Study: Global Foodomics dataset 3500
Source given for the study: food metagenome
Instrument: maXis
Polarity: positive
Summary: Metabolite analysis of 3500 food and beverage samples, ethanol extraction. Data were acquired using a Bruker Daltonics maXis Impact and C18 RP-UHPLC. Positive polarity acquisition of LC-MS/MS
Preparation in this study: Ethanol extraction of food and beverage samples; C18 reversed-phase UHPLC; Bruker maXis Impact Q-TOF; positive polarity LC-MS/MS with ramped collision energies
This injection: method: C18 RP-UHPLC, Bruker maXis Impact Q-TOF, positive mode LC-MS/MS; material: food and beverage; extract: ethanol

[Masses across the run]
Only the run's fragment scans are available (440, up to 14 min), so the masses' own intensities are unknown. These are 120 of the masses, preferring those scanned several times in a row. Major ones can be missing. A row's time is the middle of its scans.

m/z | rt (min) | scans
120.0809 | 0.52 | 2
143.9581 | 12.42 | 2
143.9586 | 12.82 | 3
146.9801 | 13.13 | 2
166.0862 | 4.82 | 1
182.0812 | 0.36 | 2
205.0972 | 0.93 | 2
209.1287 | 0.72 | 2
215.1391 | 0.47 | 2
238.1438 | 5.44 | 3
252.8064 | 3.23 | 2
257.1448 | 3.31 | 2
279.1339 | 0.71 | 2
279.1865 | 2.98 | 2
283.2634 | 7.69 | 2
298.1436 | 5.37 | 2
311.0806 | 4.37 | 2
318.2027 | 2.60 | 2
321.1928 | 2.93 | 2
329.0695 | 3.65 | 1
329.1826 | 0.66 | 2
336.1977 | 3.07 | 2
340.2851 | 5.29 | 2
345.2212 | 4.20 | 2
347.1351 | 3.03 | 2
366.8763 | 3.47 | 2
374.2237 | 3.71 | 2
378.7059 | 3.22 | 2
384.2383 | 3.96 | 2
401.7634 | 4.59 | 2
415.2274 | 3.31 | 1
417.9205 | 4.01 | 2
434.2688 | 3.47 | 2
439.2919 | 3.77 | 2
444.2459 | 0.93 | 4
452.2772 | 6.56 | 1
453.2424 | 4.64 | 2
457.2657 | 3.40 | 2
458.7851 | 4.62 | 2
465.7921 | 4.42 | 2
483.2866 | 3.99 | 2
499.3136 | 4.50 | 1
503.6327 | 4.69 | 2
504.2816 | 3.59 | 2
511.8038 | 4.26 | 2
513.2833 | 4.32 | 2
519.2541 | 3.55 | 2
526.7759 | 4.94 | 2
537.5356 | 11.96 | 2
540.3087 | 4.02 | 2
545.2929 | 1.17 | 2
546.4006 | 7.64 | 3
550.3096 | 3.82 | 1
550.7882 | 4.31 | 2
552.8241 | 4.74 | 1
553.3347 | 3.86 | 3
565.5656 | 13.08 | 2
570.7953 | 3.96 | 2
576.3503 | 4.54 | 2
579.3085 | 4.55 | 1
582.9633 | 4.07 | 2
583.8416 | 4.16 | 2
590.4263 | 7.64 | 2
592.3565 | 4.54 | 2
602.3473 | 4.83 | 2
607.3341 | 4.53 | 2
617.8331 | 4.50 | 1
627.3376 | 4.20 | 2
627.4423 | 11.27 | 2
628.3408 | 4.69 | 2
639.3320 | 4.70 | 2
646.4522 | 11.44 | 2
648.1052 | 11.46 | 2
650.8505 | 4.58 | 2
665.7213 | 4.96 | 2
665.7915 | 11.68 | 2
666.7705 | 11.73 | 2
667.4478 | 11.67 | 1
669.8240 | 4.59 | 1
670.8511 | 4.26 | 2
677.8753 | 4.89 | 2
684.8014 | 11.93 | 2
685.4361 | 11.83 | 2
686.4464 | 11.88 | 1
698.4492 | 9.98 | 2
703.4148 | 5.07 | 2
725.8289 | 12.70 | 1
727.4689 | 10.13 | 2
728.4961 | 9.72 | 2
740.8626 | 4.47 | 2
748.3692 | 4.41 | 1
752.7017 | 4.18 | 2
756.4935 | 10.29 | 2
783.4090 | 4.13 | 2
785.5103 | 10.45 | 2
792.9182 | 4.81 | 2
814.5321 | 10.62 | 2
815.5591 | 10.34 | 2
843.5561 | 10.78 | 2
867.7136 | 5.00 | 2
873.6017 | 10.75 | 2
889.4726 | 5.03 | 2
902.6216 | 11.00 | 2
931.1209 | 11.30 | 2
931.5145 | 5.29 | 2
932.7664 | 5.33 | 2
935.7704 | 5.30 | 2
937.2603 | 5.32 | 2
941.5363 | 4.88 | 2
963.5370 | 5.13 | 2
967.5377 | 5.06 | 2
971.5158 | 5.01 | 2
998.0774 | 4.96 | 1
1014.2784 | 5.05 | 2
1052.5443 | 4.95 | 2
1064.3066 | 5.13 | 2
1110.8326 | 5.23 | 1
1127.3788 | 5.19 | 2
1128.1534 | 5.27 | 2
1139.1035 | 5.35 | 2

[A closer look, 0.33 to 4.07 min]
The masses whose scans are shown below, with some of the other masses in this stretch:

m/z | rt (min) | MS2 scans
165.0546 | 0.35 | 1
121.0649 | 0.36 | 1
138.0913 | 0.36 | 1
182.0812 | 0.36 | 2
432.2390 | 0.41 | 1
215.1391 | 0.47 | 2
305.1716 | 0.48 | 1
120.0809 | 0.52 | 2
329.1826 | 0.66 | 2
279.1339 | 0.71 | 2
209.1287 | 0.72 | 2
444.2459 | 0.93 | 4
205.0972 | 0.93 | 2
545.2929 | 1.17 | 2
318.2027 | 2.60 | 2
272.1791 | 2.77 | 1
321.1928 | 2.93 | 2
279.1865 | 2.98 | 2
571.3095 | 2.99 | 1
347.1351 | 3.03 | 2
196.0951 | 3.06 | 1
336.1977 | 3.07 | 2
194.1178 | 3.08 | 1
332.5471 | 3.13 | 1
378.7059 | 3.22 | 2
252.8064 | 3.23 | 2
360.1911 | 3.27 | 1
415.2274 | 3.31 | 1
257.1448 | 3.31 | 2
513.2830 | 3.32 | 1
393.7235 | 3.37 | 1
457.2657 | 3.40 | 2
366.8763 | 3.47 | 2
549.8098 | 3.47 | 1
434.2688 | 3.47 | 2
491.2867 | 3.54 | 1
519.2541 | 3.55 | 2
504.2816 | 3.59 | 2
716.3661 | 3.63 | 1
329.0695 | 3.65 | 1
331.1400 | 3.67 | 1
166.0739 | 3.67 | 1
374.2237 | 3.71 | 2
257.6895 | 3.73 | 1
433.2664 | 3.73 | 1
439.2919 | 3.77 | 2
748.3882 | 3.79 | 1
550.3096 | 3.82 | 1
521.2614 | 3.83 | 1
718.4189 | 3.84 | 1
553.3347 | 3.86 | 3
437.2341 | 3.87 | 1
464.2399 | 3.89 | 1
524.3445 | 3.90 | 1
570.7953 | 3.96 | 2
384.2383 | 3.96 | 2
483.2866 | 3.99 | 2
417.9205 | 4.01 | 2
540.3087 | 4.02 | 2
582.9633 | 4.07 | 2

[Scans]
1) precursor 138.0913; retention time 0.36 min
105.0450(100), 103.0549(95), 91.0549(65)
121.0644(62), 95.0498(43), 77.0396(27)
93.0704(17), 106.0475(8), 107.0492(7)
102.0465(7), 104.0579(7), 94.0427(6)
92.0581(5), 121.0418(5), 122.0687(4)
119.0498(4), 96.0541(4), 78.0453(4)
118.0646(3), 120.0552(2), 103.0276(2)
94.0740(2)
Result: The ion is C8H12NO+.
Assigned peaks:
  77.0396 C6H5+ (loss of C2H7NO)
  91.0549 C7H7+ (loss of CH5NO)
  93.0704 C7H9+ (loss of CH3NO)
  95.0498 C6H7O+ (loss of C2H5N)
  103.0549 C8H7+ (loss of H2O + NH3)
  121.0644 C8H9O+ (loss of NH3)

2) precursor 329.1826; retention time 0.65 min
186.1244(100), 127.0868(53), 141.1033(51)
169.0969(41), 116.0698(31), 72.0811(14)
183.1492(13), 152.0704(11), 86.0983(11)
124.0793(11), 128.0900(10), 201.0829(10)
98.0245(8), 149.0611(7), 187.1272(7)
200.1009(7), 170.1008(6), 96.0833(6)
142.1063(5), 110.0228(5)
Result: Tentatively Asn-Val-Pro, CC(C)C(NC(=O)C(N)CC(N)=O)C(=O)N1CCCC1C(=O)O or a related isomer (C14H24N4O5, [M+H]+).
Possible structures for C14H24N4O5 [M+H]+ (probability):
  Asn-Val-Pro, CC(C)C(NC(=O)C(N)CC(N)=O)C(=O)N1CCCC1C(=O)O 0.41
  other 0.59
Assigned peaks:
  72.0811 C4H10N+
  98.0245 C4H4NO2+
  116.0698 C5H10NO2+
  127.0868 C6H11N2O+
  141.1033 C7H13N2O+ (loss of C7H12N2O4)
  152.0704 C8H10NO2+ (loss of C6H15N3O3)
  169.0969 C8H13N2O2+ (loss of C6H12N2O3)
  183.1492 C10H19N2O+ (loss of C4H6N2O4)
  186.1244 C8H16N3O2+ (loss of C6H9NO3)

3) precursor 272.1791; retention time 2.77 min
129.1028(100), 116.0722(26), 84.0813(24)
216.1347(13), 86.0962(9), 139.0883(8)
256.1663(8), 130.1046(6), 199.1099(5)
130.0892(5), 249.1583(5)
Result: Fragments with one fitting formula: 129.1028 C6H13N2O+, 86.0962 C5H12N+, 84.0813 C5H10N+. Possible markers: 84.0813 (lysine or pipecolate immonium). No formula scored well. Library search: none.

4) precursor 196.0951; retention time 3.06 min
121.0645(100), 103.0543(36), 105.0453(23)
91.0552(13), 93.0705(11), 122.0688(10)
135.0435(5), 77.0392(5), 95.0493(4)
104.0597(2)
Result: Fragments with one fitting formula: 103.0543 C8H7+. No formula scored well. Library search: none.

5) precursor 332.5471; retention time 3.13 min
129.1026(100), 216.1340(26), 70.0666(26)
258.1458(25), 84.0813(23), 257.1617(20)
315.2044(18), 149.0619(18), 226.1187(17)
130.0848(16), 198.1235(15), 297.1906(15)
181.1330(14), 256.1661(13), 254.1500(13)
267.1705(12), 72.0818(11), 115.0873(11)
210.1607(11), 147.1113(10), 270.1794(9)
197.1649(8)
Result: Fragments with one fitting formula: 129.1026 C6H13N2O+, 115.0873 C5H11N2O+, 84.0813 C5H10N+. Possible markers: 84.0813 (lysine or pipecolate immonium). No formula scored well. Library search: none.

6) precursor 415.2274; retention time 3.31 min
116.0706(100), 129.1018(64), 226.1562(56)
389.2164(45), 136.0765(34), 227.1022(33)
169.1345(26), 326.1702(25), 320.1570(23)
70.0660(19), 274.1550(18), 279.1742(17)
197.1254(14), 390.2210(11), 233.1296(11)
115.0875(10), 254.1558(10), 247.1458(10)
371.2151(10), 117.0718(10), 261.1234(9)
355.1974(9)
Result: Fragments with one fitting formula: 136.0765 C8H10NO+, 116.0706 C5H10NO2+. Possible markers: 136.0765 (tyrosine immonium). No formula scored well. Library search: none.

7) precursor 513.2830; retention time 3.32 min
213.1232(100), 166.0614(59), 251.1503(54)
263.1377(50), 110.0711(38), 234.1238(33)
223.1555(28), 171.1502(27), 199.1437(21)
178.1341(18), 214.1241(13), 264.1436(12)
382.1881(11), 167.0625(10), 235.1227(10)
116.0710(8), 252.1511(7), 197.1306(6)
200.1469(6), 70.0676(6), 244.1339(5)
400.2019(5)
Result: C26H37N6O5+; most likely C26H36N6O5 as [M+H]+. No structure assigned.
Possible structures for C26H36N6O5 [M+H]+ (probability):
  Angiotensin I/II (5-8), CCC(C)C(N)C(=O)NC(Cc1cnc[nH]1)C(=O)N1CCCC1C(=O)NC(Cc1ccccc1)C(=O)O 0.16
  CC(C)CC(N)C(=O)NC(Cc1cnc[nH]1)C(=O)NC(Cc1ccccc1)C(=O)N1CCCC1C(=O)O (in silico) 0.03
  other 0.81
Assigned peaks:
  110.0711 C5H8N3+
  116.0710 C5H10NO2+
  166.0614 C7H8N3O2+
  171.1502 C9H19N2O+
  178.1341 C10H16N3+
  199.1437 C10H19N2O2+
  213.1232 C10H17N2O3+
  223.1555 C11H19N4O+
  234.1238 C12H16N3O2+
  235.1227 C16H15N2+
  244.1339 C15H18NO2+
  251.1503 C12H19N4O2+
  263.1377 C12H17N5O2+•
  382.1881 C20H24N5O3+ (loss of C6H13NO2)
  400.2019 C25H26N3O2+

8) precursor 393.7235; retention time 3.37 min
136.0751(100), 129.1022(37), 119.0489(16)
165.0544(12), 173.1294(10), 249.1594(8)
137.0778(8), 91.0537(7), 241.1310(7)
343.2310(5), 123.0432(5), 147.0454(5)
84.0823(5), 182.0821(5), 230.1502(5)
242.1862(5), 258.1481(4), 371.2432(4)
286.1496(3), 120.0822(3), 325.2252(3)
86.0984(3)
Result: Fragments with one fitting formula: 129.1022 C6H13N2O+, 91.0537 C7H7+. No formula scored well. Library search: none.

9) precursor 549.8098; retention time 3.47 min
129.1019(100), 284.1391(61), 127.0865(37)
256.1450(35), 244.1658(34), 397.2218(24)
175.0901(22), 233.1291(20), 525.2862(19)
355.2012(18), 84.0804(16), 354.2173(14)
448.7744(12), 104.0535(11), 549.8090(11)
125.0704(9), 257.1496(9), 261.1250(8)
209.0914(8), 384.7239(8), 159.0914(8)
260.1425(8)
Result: Fragments with one fitting formula: 159.0914 C10H11N2+, 127.0865 C6H11N2O+, 84.0804 C5H10N+. Possible markers: 84.0804 (lysine or pipecolate immonium). No formula scored well. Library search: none.

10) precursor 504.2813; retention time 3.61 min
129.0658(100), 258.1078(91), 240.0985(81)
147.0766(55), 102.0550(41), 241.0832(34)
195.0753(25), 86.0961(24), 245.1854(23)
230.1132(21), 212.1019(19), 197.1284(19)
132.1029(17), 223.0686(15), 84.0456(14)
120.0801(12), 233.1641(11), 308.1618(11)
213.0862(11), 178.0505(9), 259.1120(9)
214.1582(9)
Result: Best ion formula, uncertain: C25H38N5O6+.
Assigned peaks:
  86.0961 C5H12N+
  102.0550 C4H8NO2+
  120.0801 C8H10N+
  129.0658 C5H9N2O2+
  132.1029 C6H14NO2+
  147.0766 C5H11N2O3+
  178.0505 C9H8NO3+
  195.0753 C7H9N5O2+•
  197.1284 C10H17N2O2+
  214.1582 C15H20N+
  230.1132 C9H16N3O4+
  240.0985 C10H14N3O4+
  245.1854 C12H25N2O3+
  258.1078 C10H16N3O5+

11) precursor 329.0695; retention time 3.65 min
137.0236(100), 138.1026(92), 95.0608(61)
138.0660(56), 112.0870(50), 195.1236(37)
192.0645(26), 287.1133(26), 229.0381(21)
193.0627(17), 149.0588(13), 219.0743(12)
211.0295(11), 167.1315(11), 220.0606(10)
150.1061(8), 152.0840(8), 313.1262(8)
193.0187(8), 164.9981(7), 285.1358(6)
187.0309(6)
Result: Fragments with one fitting formula: 138.0660 C6H8N3O+, 112.0870 C5H10N3+, 95.0608 C5H7N2+. No formula scored well. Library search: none.

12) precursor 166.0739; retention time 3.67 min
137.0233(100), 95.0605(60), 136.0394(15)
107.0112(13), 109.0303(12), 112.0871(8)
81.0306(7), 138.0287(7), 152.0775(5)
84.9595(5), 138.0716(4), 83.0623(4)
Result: Fragments with one fitting formula: 95.0605 C5H7N2+. No formula scored well. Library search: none.

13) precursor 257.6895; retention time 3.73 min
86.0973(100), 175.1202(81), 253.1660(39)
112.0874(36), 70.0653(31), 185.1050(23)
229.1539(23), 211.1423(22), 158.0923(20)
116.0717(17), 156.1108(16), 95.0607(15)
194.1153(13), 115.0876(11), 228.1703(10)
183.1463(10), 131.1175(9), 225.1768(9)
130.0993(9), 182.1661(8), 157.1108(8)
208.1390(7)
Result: No formula scored well. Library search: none.

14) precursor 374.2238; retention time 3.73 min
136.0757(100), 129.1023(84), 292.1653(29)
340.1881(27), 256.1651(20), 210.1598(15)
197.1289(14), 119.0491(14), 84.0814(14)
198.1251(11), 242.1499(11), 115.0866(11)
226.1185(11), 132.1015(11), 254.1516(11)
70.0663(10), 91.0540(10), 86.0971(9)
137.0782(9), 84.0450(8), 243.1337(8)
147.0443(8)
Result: Fragments with one fitting formula: 136.0757 C8H10NO+, 129.1023 C6H13N2O+, 115.0866 C5H11N2O+, 91.0540 C7H7+, 86.0971 C5H12N+, 84.0814 C5H10N+, 84.0450 C4H6NO+. Possible markers: 136.0757 (tyrosine immonium). No formula scored well. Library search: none.

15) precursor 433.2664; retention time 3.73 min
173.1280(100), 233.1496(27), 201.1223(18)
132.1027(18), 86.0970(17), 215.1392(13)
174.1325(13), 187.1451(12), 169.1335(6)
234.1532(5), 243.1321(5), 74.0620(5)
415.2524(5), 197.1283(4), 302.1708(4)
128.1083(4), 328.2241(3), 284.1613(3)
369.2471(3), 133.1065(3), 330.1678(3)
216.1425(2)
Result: Fragments with one fitting formula: 169.1335 C9H17N2O+, 132.1027 C6H14NO2+, 86.0970 C5H12N+. Possible markers: 86.0970 (leucine or isoleucine immonium). Tentative formulas, best first: C19H37N4O7+, score 0.14. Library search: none.

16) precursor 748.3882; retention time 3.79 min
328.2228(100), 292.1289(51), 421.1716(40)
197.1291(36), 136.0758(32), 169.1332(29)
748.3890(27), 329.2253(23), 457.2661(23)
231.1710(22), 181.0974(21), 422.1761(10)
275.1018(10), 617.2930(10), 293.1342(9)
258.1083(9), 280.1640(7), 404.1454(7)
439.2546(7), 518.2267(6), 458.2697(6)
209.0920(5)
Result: Tentatively CC(C)CC(NC(=O)C(NC(=O)C1CCCN1C(=O)C(CCC(=O)O)NC(=O)C(CCC(N)=O)NC(=O)C(N)Cc1ccc(O)cc1)C(C)C)C(=O)O or a related isomer (C35H53N7O11, [M+H]+).
Assigned peaks:
  136.0758 C8H10NO+
  169.1332 C9H17N2O+
  181.0974 C9H13N2O2+
  197.1291 C10H17N2O2+
  209.0920 C10H13N2O3+
  231.1710 C11H23N2O3+
  258.1083 C10H16N3O5+
  292.1289 C14H18N3O4+
  328.2228 C16H30N3O4+
  617.2930 C29H41N6O9+ (loss of C6H13NO2)
  748.3890 C35H54N7O11+ (precursor)

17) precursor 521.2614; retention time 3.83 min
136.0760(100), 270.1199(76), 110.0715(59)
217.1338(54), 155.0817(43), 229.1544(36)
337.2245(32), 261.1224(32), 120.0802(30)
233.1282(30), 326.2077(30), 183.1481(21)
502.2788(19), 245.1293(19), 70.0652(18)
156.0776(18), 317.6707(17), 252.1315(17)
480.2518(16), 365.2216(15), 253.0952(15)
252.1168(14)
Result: C25H37N4O8+; most likely C25H36N4O8 as [M+H]+. No structure assigned. This scan alone may not settle the call.
Possible structures for C25H36N4O8 [M+H]+ (probability):
  CCC(C)C(NC(=O)C(CCC(=O)O)NC(=O)C1CCCN1C(=O)C(N)Cc1ccc(O)cc1)C(=O)O (in silico) 0.07
  CC(C)CC(NC(=O)C(CCC(=O)O)NC(=O)C1CCCN1C(=O)C(N)Cc1ccc(O)cc1)C(=O)O (in silico) 0.06
  other 0.87
Assigned peaks:
  70.0652 C4H8N+
  110.0715 C5H8N3+
  120.0802 C8H10N+
  136.0760 C8H10NO+
  155.0817 C7H11N2O2+
  156.0776 C6H10N3O2+
  217.1338 C13H17N2O+
  229.1544 C11H21N2O3+
  233.1282 C13H17N2O2+
  245.1293 C14H17N2O2+
  253.0952 C12H15NO5+•
  326.2077 C16H28N3O4+ (loss of C9H9NO4)
  337.2245 C17H29N4O3+ (loss of C8H8O5)
  365.2216 C23H29N2O2+ (loss of C2H8N2O6)

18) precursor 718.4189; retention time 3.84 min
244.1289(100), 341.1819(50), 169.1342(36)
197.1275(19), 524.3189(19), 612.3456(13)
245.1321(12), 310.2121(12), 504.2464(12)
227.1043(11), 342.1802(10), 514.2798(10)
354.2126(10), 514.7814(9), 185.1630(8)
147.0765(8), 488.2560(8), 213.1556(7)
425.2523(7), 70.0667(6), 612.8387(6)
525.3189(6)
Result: Fragments with one fitting formula: 169.1342 C9H17N2O+, 147.0765 C5H11N2O3+. No formula scored well. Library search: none.

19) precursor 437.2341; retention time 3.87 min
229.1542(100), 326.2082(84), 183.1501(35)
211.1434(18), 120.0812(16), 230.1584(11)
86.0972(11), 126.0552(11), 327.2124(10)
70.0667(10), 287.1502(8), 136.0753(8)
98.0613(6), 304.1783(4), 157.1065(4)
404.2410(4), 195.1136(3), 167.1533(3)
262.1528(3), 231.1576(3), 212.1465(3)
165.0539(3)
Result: Fragments with one fitting formula: 126.0552 C6H8NO2+, 120.0812 C8H10N+. Possible markers: 120.0812 (phenylalanine immonium). No formula scored well. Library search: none.

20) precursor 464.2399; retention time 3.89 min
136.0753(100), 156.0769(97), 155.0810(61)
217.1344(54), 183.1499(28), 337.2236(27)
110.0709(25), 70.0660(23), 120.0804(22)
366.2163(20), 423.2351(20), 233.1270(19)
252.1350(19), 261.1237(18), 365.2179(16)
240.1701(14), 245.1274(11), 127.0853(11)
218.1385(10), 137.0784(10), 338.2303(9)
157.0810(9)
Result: Fragments with one fitting formula: 156.0769 C6H10N3O2+, 120.0804 C8H10N+, 110.0709 C5H8N3+. Possible markers: 120.0804 (phenylalanine immonium), 110.0709 (histidine immonium). No formula scored well. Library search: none.

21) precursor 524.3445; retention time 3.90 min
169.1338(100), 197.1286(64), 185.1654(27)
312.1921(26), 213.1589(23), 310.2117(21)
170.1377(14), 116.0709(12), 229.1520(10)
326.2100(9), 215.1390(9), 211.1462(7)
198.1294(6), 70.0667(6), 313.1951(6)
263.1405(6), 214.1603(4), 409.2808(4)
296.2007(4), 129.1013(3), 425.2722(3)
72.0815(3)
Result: Tentatively CC(C)CC(NC(=O)C(N)C(C)C)C(=O)N1CCCC1C(=O)NC(C(=O)N1CCCC1C(=O)O)C(C)C or a related isomer (C26H45N5O6, [M+H]+).
Assigned peaks:
  116.0709 C5H10NO2+
  169.1338 C9H17N2O+
  185.1654 C10H21N2O+
  197.1286 C10H17N2O2+
  215.1390 C10H19N2O3+
  310.2117 C16H28N3O3+
  312.1921 C15H26N3O4+
  409.2808 C21H37N4O4+ (loss of C5H9NO2)

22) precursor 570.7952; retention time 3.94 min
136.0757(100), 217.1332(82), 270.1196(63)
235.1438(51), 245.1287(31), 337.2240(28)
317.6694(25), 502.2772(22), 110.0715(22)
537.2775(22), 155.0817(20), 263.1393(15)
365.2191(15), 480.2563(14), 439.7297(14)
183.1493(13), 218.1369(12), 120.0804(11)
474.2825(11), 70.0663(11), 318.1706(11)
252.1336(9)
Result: Fragments with one fitting formula: 155.0817 C7H11N2O2+, 136.0757 C8H10NO+, 120.0804 C8H10N+, 110.0715 C5H8N3+. Possible markers: 136.0757 (tyrosine immonium), 110.0715 (histidine immonium). No formula scored well. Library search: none.

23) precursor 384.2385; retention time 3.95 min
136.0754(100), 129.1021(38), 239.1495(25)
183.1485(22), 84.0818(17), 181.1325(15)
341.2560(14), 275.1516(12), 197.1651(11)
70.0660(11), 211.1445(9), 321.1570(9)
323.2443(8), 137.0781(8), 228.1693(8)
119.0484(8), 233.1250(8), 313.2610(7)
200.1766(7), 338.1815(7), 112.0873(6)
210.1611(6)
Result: Fragments with one fitting formula: 129.1021 C6H13N2O+, 112.0873 C5H10N3+. No formula scored well. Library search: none.

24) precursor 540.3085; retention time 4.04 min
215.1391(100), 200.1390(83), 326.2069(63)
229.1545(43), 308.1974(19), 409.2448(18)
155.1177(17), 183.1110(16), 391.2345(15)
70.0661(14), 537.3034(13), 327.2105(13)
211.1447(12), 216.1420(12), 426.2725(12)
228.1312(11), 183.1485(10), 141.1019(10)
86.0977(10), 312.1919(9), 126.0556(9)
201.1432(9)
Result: Fragments with one fitting formula: 155.1177 C8H15N2O+, 126.0556 C6H8NO2+. No formula scored well. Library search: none.

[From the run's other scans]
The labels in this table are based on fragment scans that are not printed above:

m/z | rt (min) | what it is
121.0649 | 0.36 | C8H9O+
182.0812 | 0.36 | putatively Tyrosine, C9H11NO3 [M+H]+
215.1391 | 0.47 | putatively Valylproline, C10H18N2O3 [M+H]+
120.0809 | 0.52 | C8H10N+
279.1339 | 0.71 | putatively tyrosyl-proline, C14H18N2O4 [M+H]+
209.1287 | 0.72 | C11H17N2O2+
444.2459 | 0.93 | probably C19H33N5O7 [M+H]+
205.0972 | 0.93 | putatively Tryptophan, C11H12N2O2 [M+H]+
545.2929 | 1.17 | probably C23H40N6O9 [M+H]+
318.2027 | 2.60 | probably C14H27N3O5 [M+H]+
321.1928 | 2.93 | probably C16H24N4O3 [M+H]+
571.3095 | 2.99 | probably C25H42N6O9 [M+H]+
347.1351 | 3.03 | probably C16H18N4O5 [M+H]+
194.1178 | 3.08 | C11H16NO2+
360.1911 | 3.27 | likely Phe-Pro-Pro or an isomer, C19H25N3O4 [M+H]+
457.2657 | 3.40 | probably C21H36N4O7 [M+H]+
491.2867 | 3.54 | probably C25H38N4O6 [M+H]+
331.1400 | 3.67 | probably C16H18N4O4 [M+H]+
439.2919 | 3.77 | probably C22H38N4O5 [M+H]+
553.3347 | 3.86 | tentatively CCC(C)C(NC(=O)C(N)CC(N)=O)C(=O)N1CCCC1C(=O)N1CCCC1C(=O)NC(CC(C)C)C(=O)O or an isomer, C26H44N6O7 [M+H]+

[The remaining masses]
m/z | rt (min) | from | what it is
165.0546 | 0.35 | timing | probably [M+H-NH3]+ of the molecule that gives 182.0812 (putatively Tyrosine)
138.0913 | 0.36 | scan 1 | C8H12NO+
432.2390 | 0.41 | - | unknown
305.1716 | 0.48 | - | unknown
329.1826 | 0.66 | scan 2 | tentatively Asn-Val-Pro or an isomer, C14H24N4O5 [M+H]+
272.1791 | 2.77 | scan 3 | unknown
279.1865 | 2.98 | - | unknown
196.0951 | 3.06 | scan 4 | unknown
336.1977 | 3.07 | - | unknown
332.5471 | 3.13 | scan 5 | unknown
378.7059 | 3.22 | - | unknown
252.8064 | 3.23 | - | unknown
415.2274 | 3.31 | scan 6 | unknown
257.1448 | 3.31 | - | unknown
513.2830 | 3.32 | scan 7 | probably C26H36N6O5 [M+H]+
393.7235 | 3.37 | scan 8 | unknown
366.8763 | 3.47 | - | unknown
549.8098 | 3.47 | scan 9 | unknown
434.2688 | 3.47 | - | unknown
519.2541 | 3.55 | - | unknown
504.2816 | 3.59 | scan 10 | tentatively C25H38N5O6+
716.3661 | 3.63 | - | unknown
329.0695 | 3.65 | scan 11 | unknown
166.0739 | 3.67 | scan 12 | unknown
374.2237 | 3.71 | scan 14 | unknown
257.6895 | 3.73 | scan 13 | unknown
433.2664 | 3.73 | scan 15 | unknown
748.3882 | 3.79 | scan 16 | tentatively CC(C)CC(NC(=O)C(NC(=O)C1CCCN1C(=O)C(CCC(=O)O)NC(=O)C(CCC(N)=O)NC(=O)C(N)Cc1ccc(O)cc1)C(C)C)C(=O)O or an isomer, C35H53N7O11 [M+H]+
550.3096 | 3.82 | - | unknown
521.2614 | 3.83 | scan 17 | probably C25H36N4O8 [M+H]+
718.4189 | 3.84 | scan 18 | unknown
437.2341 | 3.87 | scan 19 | unknown
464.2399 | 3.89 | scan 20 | unknown
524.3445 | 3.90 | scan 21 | tentatively CC(C)CC(NC(=O)C(N)C(C)C)C(=O)N1CCCC1C(=O)NC(C(=O)N1CCCC1C(=O)O)C(C)C or an isomer, C26H45N5O6 [M+H]+
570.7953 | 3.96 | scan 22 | unknown
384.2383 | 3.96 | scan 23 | unknown
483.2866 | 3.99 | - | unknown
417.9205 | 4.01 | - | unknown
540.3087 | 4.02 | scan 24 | unknown
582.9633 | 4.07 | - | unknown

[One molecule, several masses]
- At 0.36 min, 2 masses probably come from one molecule, putatively Tyrosine (C9H11NO3): 182.0812 [M+H]+ and 165.0546 [M+H-NH3]+.